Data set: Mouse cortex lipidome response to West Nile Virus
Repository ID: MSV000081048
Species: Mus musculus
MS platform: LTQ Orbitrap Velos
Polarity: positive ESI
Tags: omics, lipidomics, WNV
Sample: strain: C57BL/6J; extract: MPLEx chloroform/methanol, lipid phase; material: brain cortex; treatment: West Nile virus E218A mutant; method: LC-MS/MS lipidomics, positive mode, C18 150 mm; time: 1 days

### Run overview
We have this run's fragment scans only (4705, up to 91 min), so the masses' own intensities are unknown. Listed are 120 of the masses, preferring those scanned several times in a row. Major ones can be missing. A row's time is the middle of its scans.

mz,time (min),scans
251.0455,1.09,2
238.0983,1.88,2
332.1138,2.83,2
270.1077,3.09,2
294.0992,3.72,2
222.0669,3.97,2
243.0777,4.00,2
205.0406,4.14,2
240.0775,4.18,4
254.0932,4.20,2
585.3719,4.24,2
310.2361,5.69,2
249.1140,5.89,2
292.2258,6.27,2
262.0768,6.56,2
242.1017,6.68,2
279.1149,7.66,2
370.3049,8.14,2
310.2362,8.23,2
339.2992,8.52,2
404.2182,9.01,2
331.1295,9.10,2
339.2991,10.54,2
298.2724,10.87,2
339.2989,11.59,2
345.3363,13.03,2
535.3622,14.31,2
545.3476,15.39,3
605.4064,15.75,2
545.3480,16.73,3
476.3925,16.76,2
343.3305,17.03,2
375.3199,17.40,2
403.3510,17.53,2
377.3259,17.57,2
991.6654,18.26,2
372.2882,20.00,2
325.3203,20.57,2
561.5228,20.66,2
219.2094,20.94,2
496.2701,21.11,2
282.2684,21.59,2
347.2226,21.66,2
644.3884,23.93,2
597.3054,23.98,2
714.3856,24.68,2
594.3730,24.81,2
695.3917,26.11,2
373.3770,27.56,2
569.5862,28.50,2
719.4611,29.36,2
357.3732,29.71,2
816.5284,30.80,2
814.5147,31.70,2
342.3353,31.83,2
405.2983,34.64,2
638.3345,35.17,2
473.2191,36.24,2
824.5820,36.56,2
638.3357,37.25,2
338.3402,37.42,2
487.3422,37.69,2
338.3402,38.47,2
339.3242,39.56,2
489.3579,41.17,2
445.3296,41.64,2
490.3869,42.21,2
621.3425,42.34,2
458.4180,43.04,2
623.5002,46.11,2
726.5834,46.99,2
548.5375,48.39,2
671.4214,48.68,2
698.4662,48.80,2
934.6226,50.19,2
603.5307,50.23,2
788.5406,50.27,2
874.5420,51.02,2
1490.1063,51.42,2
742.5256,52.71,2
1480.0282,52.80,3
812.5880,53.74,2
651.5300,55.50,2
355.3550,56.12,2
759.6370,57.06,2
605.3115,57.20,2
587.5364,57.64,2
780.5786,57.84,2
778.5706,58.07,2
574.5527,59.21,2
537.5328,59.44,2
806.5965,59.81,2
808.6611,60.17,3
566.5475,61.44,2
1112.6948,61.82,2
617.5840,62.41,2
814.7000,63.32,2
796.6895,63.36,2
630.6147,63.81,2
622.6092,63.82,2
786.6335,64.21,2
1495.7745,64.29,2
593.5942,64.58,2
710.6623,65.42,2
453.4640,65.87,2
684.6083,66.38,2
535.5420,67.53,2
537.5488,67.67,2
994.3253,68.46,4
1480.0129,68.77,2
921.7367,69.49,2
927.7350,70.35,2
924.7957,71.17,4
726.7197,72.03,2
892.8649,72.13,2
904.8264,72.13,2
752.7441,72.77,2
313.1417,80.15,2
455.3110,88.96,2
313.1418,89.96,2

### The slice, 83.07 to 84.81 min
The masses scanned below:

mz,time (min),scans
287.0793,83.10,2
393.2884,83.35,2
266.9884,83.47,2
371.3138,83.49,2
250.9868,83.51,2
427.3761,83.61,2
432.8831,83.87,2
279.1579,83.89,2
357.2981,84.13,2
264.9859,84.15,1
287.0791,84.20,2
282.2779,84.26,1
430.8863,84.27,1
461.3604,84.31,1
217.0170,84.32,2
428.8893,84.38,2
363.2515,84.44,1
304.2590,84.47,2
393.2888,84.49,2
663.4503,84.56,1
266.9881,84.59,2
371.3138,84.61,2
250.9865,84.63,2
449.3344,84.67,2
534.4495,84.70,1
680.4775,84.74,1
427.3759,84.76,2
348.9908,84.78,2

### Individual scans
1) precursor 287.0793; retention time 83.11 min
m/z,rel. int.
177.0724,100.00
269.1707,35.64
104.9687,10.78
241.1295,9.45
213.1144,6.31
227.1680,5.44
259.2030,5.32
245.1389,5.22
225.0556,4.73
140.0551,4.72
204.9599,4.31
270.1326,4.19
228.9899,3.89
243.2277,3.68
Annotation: Tentative composition C9H21O6P2+. Some main peaks are unassigned, so the spectrum may be mixed.

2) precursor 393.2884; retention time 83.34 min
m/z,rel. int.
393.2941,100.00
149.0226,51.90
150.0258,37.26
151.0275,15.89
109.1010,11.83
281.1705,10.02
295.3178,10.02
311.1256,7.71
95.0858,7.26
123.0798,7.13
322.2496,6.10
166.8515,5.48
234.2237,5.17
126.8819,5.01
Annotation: Low-mass fragments fit 109.1010 C8H13+, 95.0858 C7H11+. No formula scored well. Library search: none.

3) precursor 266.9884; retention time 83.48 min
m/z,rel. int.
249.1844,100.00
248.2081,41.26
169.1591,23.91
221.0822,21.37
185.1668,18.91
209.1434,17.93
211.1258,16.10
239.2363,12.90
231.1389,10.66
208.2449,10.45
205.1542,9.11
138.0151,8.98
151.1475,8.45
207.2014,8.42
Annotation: Likely inorganic or metal-containing ion. A better scan would help confirm this. Estimated probability 0.78.

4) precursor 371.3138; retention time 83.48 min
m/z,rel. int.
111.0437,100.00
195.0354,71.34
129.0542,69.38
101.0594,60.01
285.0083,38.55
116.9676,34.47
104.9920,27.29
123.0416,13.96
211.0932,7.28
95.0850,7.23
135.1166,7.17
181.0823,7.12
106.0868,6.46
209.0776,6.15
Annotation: [M+H]+ of C22H42O4; a weak lead is Di(2-ethylhexyl) adipate, CCCCC(CC)COC(=O)CCCCC(=O)OCC(CC)CCCC or something close to it. Estimated probability 0.67. Likely class: Fatty Acyls.
Ranked candidates for C22H42O4 [M+H]+:
Di(2-ethylhexyl) adipate, CCCCC(CC)COC(=O)CCCCC(=O)OCC(CC)CCCC, p=37%
Dioctyl adipate, CCCCCCCCOC(=O)CCCCC(=O)OCCCCCCCC, p=5%
none of these, p=58%
Annotated peaks:
95.0850 C7H11+
101.0594 C5H9O2+
111.0437 C6H7O2+
129.0542 C6H9O3+
135.1166 C10H15+

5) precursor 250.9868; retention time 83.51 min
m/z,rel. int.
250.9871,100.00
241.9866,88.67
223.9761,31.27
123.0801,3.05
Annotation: Likely inorganic or metal-containing ion. Estimated probability 0.80.

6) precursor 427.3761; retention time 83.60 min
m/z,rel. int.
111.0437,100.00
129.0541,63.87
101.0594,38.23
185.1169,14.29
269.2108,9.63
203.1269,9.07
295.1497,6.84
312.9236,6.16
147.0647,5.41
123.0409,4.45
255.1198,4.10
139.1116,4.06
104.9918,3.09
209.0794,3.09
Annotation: C26H51O4+; most likely C26H50O4 as [M+H]+. No structure assigned. Estimated probability 0.97. Likely class: Fatty Acyls.
Ranked candidates for C26H50O4 [M+H]+:
bis(8-methylnonyl) hexanedioate, CC(C)CCCCCCCOC(=O)CCCCC(=O)OCCCCCCCC(C)C, p=21%
didecyl hexanedioate, CCCCCCCCCCOC(=O)CCCCC(=O)OCCCCCCCCCC, p=8%
bis(5-methyl-2-propan-2-ylhexyl) hexanedioate, CC(C)CCC(COC(=O)CCCCC(=O)OCC(CCC(C)C)C(C)C)C(C)C, p=3%
none of these, p=68%
Annotated peaks:
101.0594 C5H9O2+
111.0437 C6H7O2+
129.0541 C6H9O3+
139.1116 C9H15O+
147.0647 C6H11O4+
185.1169 C10H17O3+
203.1269 C10H19O4+
269.2108 C16H29O3+

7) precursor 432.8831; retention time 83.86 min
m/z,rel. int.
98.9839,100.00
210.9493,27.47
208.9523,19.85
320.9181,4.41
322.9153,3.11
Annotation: Likely inorganic or metal-containing ion. Estimated probability 0.80.

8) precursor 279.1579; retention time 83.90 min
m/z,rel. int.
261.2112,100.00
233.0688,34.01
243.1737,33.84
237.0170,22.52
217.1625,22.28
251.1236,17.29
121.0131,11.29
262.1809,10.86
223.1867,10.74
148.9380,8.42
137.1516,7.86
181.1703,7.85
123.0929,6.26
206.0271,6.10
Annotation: The ion is C16H23O4+. A better scan would help confirm this. Some main peaks are unassigned, so the spectrum may be mixed.

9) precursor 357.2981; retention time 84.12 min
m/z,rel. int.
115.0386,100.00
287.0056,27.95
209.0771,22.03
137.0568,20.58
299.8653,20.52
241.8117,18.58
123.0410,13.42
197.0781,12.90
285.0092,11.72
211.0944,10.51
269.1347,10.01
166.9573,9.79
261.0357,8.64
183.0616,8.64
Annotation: C21H41O4+; most likely C21H40O4 as [M+H]+. No structure assigned.

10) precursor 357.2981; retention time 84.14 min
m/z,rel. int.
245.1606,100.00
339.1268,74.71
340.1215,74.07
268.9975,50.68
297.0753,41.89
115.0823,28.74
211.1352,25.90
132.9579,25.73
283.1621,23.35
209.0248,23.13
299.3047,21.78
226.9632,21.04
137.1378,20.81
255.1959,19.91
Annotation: Tentative composition C21H41O4+. Some main peaks are unassigned, so the spectrum may be mixed.

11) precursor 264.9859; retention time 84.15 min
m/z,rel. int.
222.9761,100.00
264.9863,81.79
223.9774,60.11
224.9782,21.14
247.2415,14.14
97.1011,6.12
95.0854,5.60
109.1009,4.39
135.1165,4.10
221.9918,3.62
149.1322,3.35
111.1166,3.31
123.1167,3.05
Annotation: Precursor loses C2H2O to 222.9761. No formula scored well. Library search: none.

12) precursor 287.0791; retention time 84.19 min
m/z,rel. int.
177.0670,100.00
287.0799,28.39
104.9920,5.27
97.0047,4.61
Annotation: Tentative composition C9H21O6P2+. Estimated probability 0.67.
Ranked candidates for C9H20O6P2 [M+H]+:
CCC1(COP(C)(=O)OC)COP(C)(=O)OC1, p=29%
none of these, p=71%
Annotated peaks:
97.0047 CH6O3P+
177.0670 C7H14O3P+
287.0799 precursor

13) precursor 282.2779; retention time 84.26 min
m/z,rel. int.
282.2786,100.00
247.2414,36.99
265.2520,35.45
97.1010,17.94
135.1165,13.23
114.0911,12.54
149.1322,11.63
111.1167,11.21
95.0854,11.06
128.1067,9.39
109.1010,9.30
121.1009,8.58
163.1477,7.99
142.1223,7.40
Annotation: A weak lead: FA 18:1 amide, C18H35NO, [M+H]+. Estimated probability 0.53.
Annotated peaks:
95.0854 C7H11+
97.1010 C7H13+
109.1010 C8H13+
111.1167 C8H15+
114.0911 C6H12NO+
121.1009 C9H13+
128.1067 C7H14NO+
135.1165 C10H15+
142.1223 C8H16NO+
149.1322 C11H17+
247.2414 C18H31+
265.2520 C18H33O+
282.2786 precursor

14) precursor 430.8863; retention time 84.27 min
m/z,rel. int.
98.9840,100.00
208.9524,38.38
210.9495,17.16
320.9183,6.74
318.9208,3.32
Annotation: Likely inorganic or metal-containing ion. Estimated probability 0.80.

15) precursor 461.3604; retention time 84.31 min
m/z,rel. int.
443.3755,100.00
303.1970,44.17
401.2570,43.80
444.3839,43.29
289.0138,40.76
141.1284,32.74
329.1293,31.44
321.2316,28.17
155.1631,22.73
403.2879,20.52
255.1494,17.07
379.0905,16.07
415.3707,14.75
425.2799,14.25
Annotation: Tentative composition C29H49O4+. A better scan would help confirm this. Some main peaks are unassigned, so the spectrum may be mixed.

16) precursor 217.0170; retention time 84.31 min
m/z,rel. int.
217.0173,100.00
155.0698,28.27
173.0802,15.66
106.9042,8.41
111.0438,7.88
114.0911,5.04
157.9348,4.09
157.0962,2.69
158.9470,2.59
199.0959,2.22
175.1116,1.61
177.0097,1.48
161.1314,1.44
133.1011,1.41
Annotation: Low-mass fragments fit 111.0438 C6H7O2+. No formula scored well. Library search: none.

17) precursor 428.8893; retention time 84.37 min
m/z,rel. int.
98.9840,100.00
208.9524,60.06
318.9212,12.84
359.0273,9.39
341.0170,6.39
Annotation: The ion is C9H16Cl6O4P+.

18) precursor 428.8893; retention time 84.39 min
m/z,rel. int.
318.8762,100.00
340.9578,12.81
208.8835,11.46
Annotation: Likely Tris(1,3-dichloro-2-propyl) phosphate, O=P(OC(CCl)CCl)(OC(CCl)CCl)OC(CCl)CCl (C9H15Cl6O4P, [M+H]+). Estimated probability 0.75. Likely class: Organic phosphoric acids and derivatives. A better scan would help confirm this.
Ranked candidates for C9H15Cl6O4P [M+H]+:
Tris(1,3-dichloro-2-propyl) phosphate, O=P(OC(CCl)CCl)(OC(CCl)CCl)OC(CCl)CCl, p=75%
none of these, p=25%

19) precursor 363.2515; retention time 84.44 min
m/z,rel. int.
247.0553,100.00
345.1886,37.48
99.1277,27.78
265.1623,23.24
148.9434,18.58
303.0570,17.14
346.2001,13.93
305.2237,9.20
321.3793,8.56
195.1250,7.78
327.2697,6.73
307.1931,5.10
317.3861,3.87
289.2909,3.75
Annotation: Tentative composition C22H35O4+. A better scan would help confirm this. Some main peaks are unassigned, so the spectrum may be mixed.

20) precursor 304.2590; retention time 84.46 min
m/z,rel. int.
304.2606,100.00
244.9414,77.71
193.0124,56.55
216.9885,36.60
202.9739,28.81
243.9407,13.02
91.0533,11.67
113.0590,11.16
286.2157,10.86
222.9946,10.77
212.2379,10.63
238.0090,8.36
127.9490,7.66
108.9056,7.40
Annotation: The ion is C18H35NNaO+. This ion alone may not settle the call.

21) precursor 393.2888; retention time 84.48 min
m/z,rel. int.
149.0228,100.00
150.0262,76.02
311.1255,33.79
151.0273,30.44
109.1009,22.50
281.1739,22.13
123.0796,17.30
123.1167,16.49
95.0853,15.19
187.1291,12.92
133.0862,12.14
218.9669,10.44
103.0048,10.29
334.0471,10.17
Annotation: Low-mass fragments fit 133.0862 C6H13O3+, 123.1167 C9H15+, 109.1009 C8H13+, 95.0853 C7H11+. No formula scored well. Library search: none.

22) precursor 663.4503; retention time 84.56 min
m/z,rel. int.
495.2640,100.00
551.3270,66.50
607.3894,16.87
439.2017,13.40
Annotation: Likely Tris(2,4-di-tert-butylphenyl)phosphate, CC(C)(C)c1ccc(OP(=O)(Oc2ccc(C(C)(C)C)cc2C(C)(C)C)Oc2ccc(C(C)(C)C)cc2C(C)(C)C)c(C(C)(C)C)c1 (C42H63O4P, [M+H]+). Estimated probability 0.80.
Ranked candidates for C42H63O4P [M+H]+:
Tris(2,4-di-tert-butylphenyl)phosphate, CC(C)(C)c1ccc(OP(=O)(Oc2ccc(C(C)(C)C)cc2C(C)(C)C)Oc2ccc(C(C)(C)C)cc2C(C)(C)C)c(C(C)(C)C)c1, p=80%
tris(3,5-ditert-butylphenyl) phosphate, CC(C)(C)c1cc(OP(=O)(Oc2cc(C(C)(C)C)cc(C(C)(C)C)c2)Oc2cc(C(C)(C)C)cc(C(C)(C)C)c2)cc(C(C)(C)C)c1, p=4%
none of these, p=16%
Annotated peaks:
439.2017 C26H32O4P+
495.2640 C30H40O4P+
551.3270 C34H48O4P+
607.3894 C38H56O4P+

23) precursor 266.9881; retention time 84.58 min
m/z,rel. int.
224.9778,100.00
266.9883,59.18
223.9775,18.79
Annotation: Likely inorganic or metal-containing ion. Estimated probability 0.80.

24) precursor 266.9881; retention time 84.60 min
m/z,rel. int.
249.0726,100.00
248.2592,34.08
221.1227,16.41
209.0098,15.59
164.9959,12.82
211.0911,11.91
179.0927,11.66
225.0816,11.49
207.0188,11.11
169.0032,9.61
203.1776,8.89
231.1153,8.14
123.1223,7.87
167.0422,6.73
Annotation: Likely inorganic or metal-containing ion. A better scan would help confirm this. Estimated probability 0.78.

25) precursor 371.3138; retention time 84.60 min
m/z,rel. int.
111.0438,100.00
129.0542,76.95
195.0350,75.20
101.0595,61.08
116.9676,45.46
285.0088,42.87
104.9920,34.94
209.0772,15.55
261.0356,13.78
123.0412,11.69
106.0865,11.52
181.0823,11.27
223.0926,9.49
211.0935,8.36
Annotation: [M+H]+ of C22H42O4; a weak lead is Di(2-ethylhexyl) adipate, CCCCC(CC)COC(=O)CCCCC(=O)OCC(CC)CCCC or something close to it.

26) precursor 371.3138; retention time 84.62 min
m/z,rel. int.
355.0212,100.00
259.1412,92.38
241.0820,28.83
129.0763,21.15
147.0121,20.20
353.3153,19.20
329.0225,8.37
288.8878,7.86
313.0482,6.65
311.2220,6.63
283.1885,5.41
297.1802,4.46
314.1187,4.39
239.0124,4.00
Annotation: The ion is C22H43O4+. A better scan would help confirm this. Some main peaks are unassigned, so the spectrum may be mixed.

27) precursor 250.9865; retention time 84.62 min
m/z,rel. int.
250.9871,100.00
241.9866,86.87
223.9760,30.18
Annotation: Likely inorganic or metal-containing ion. Estimated probability 0.80.

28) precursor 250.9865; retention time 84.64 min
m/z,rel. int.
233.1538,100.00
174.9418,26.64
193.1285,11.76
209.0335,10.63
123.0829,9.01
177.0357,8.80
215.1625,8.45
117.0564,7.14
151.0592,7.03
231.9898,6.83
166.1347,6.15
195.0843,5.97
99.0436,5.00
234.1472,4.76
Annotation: Likely inorganic or metal-containing ion. A better scan would help confirm this. Estimated probability 0.78.

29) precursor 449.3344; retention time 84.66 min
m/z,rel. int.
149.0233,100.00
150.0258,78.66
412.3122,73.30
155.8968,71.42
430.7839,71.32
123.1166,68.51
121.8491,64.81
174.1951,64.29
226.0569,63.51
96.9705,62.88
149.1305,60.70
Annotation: Tentative composition C26H45N2O4+. A better scan would help confirm this.

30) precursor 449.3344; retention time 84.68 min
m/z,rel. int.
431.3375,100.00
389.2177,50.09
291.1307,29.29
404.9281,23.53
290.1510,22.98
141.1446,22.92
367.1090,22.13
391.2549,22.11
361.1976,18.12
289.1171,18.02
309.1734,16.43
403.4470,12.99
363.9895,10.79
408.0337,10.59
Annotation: Tentative composition C26H45N2O4+. A better scan would help confirm this. Some main peaks are unassigned, so the spectrum may be mixed.

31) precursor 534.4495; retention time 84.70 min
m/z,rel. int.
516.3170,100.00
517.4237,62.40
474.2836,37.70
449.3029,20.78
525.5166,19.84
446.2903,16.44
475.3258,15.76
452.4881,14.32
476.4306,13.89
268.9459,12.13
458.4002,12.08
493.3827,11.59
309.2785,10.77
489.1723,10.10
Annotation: Tentative composition C33H60NO4+. Some main peaks are unassigned, so the spectrum may be mixed.

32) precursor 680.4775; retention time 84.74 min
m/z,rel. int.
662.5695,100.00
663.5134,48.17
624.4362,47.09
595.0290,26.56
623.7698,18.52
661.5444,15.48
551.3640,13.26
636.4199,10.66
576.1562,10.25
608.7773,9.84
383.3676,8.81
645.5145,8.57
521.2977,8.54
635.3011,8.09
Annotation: Tentative composition C42H67NO4P+. This ion alone may not settle the call. Some main peaks are unassigned, so the spectrum may be mixed.

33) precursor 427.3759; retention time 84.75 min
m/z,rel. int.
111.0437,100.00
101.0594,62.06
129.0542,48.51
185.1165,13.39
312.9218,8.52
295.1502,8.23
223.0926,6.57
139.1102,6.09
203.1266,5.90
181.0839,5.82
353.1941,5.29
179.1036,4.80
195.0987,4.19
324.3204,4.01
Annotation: C26H51O4+; most likely C26H50O4 as [M+H]+. No structure assigned. Estimated probability 0.95.
Ranked candidates for C26H50O4 [M+H]+:
bis(8-methylnonyl) hexanedioate, CC(C)CCCCCCCOC(=O)CCCCC(=O)OCCCCCCCC(C)C, p=21%
didecyl hexanedioate, CCCCCCCCCCOC(=O)CCCCC(=O)OCCCCCCCCCC, p=8%
bis(5-methyl-2-propan-2-ylhexyl) hexanedioate, CC(C)CCC(COC(=O)CCCCC(=O)OCC(CCC(C)C)C(C)C)C(C)C, p=3%
none of these, p=68%
Annotated peaks:
101.0594 C5H9O2+
111.0437 C6H7O2+
129.0542 C6H9O3+
185.1165 C10H17O3+
203.1266 C10H19O4+

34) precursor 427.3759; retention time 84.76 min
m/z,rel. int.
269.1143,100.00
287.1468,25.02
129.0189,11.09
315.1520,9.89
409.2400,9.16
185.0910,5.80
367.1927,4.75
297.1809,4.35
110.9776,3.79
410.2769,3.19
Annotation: The ion is C26H51O4+. A better scan would help confirm this. Some main peaks are unassigned, so the spectrum may be mixed.

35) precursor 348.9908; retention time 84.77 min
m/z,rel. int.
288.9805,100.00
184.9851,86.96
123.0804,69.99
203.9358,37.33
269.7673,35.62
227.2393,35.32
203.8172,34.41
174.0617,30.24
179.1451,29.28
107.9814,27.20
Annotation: Likely inorganic or metal-containing ion. Estimated probability 0.65.

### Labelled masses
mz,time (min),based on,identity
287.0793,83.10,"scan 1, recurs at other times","tentatively C9H21O6P2+ (the spectrum may be mixed) (perhaps background, or a peak's tail)"
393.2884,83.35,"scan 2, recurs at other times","unassigned (perhaps background, or a peak's tail)"
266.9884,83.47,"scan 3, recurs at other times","probably an inorganic or metal-containing ion (perhaps background, or a peak's tail)"
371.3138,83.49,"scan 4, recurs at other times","tentatively Di(2-ethylhexyl) adipate or an isomer, C22H42O4 [M+H]+, usually a lab contaminant (perhaps background, or a peak's tail)"
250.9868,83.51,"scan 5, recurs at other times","probably an inorganic or metal-containing ion (perhaps background, or a peak's tail)"
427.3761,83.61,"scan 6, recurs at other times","probably C26H50O4 [M+H]+ (perhaps background, or a peak's tail)"
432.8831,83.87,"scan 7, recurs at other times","probably an inorganic or metal-containing ion (perhaps background, or a peak's tail)"
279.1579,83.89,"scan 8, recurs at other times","probably C16H23O4+ (the spectrum may be mixed) (perhaps background, or a peak's tail)"
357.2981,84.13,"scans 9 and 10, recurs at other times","probably C21H40O4 [M+H]+ (perhaps background, or a peak's tail)"
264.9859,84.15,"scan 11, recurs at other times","unassigned (perhaps background, or a peak's tail)"
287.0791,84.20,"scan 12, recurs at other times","tentatively C9H21O6P2+ (perhaps background, or a peak's tail)"
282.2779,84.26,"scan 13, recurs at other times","tentatively FA 18:1 amide, C18H35NO [M+H]+, usually a lab contaminant (perhaps background, or a peak's tail)"
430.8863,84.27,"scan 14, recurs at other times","probably an inorganic or metal-containing ion (perhaps background, or a peak's tail)"
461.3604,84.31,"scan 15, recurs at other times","tentatively C29H49O4+ (the spectrum may be mixed) (perhaps background, or a peak's tail)"
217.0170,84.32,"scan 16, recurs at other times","unassigned (perhaps background, or a peak's tail)"
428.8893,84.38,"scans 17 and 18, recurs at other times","likely Tris(1,3-dichloro-2-propyl) phosphate, C9H15Cl6O4P [M+H]+, usually a lab contaminant (perhaps background, or a peak's tail)"
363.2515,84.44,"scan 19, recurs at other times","tentatively C22H35O4+ (the spectrum may be mixed) (perhaps background, or a peak's tail)"
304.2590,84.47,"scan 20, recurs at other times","probably C18H35NNaO+ (perhaps background, or a peak's tail)"
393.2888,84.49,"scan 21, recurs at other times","unassigned (perhaps background, or a peak's tail)"
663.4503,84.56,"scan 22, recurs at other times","likely Tris(2,4-di-tert-butylphenyl)phosphate, C42H63O4P [M+H]+, usually a lab contaminant (perhaps background, or a peak's tail)"
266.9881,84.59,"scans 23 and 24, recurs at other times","probably an inorganic or metal-containing ion (perhaps background, or a peak's tail)"
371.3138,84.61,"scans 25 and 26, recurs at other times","tentatively Di(2-ethylhexyl) adipate or an isomer, C22H42O4 [M+H]+, usually a lab contaminant (perhaps background, or a peak's tail)"
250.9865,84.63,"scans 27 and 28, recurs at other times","probably an inorganic or metal-containing ion (perhaps background, or a peak's tail)"
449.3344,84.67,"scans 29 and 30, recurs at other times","tentatively C26H45N2O4+ (perhaps background, or a peak's tail)"
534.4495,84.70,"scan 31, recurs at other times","tentatively C33H60NO4+ (the spectrum may be mixed) (perhaps background, or a peak's tail)"
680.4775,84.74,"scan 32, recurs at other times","tentatively C42H67NO4P+ (the spectrum may be mixed) (perhaps background, or a peak's tail)"
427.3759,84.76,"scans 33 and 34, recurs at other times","probably C26H50O4 [M+H]+ (perhaps background, or a peak's tail)"
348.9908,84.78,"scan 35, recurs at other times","probably an inorganic or metal-containing ion (perhaps background, or a peak's tail)"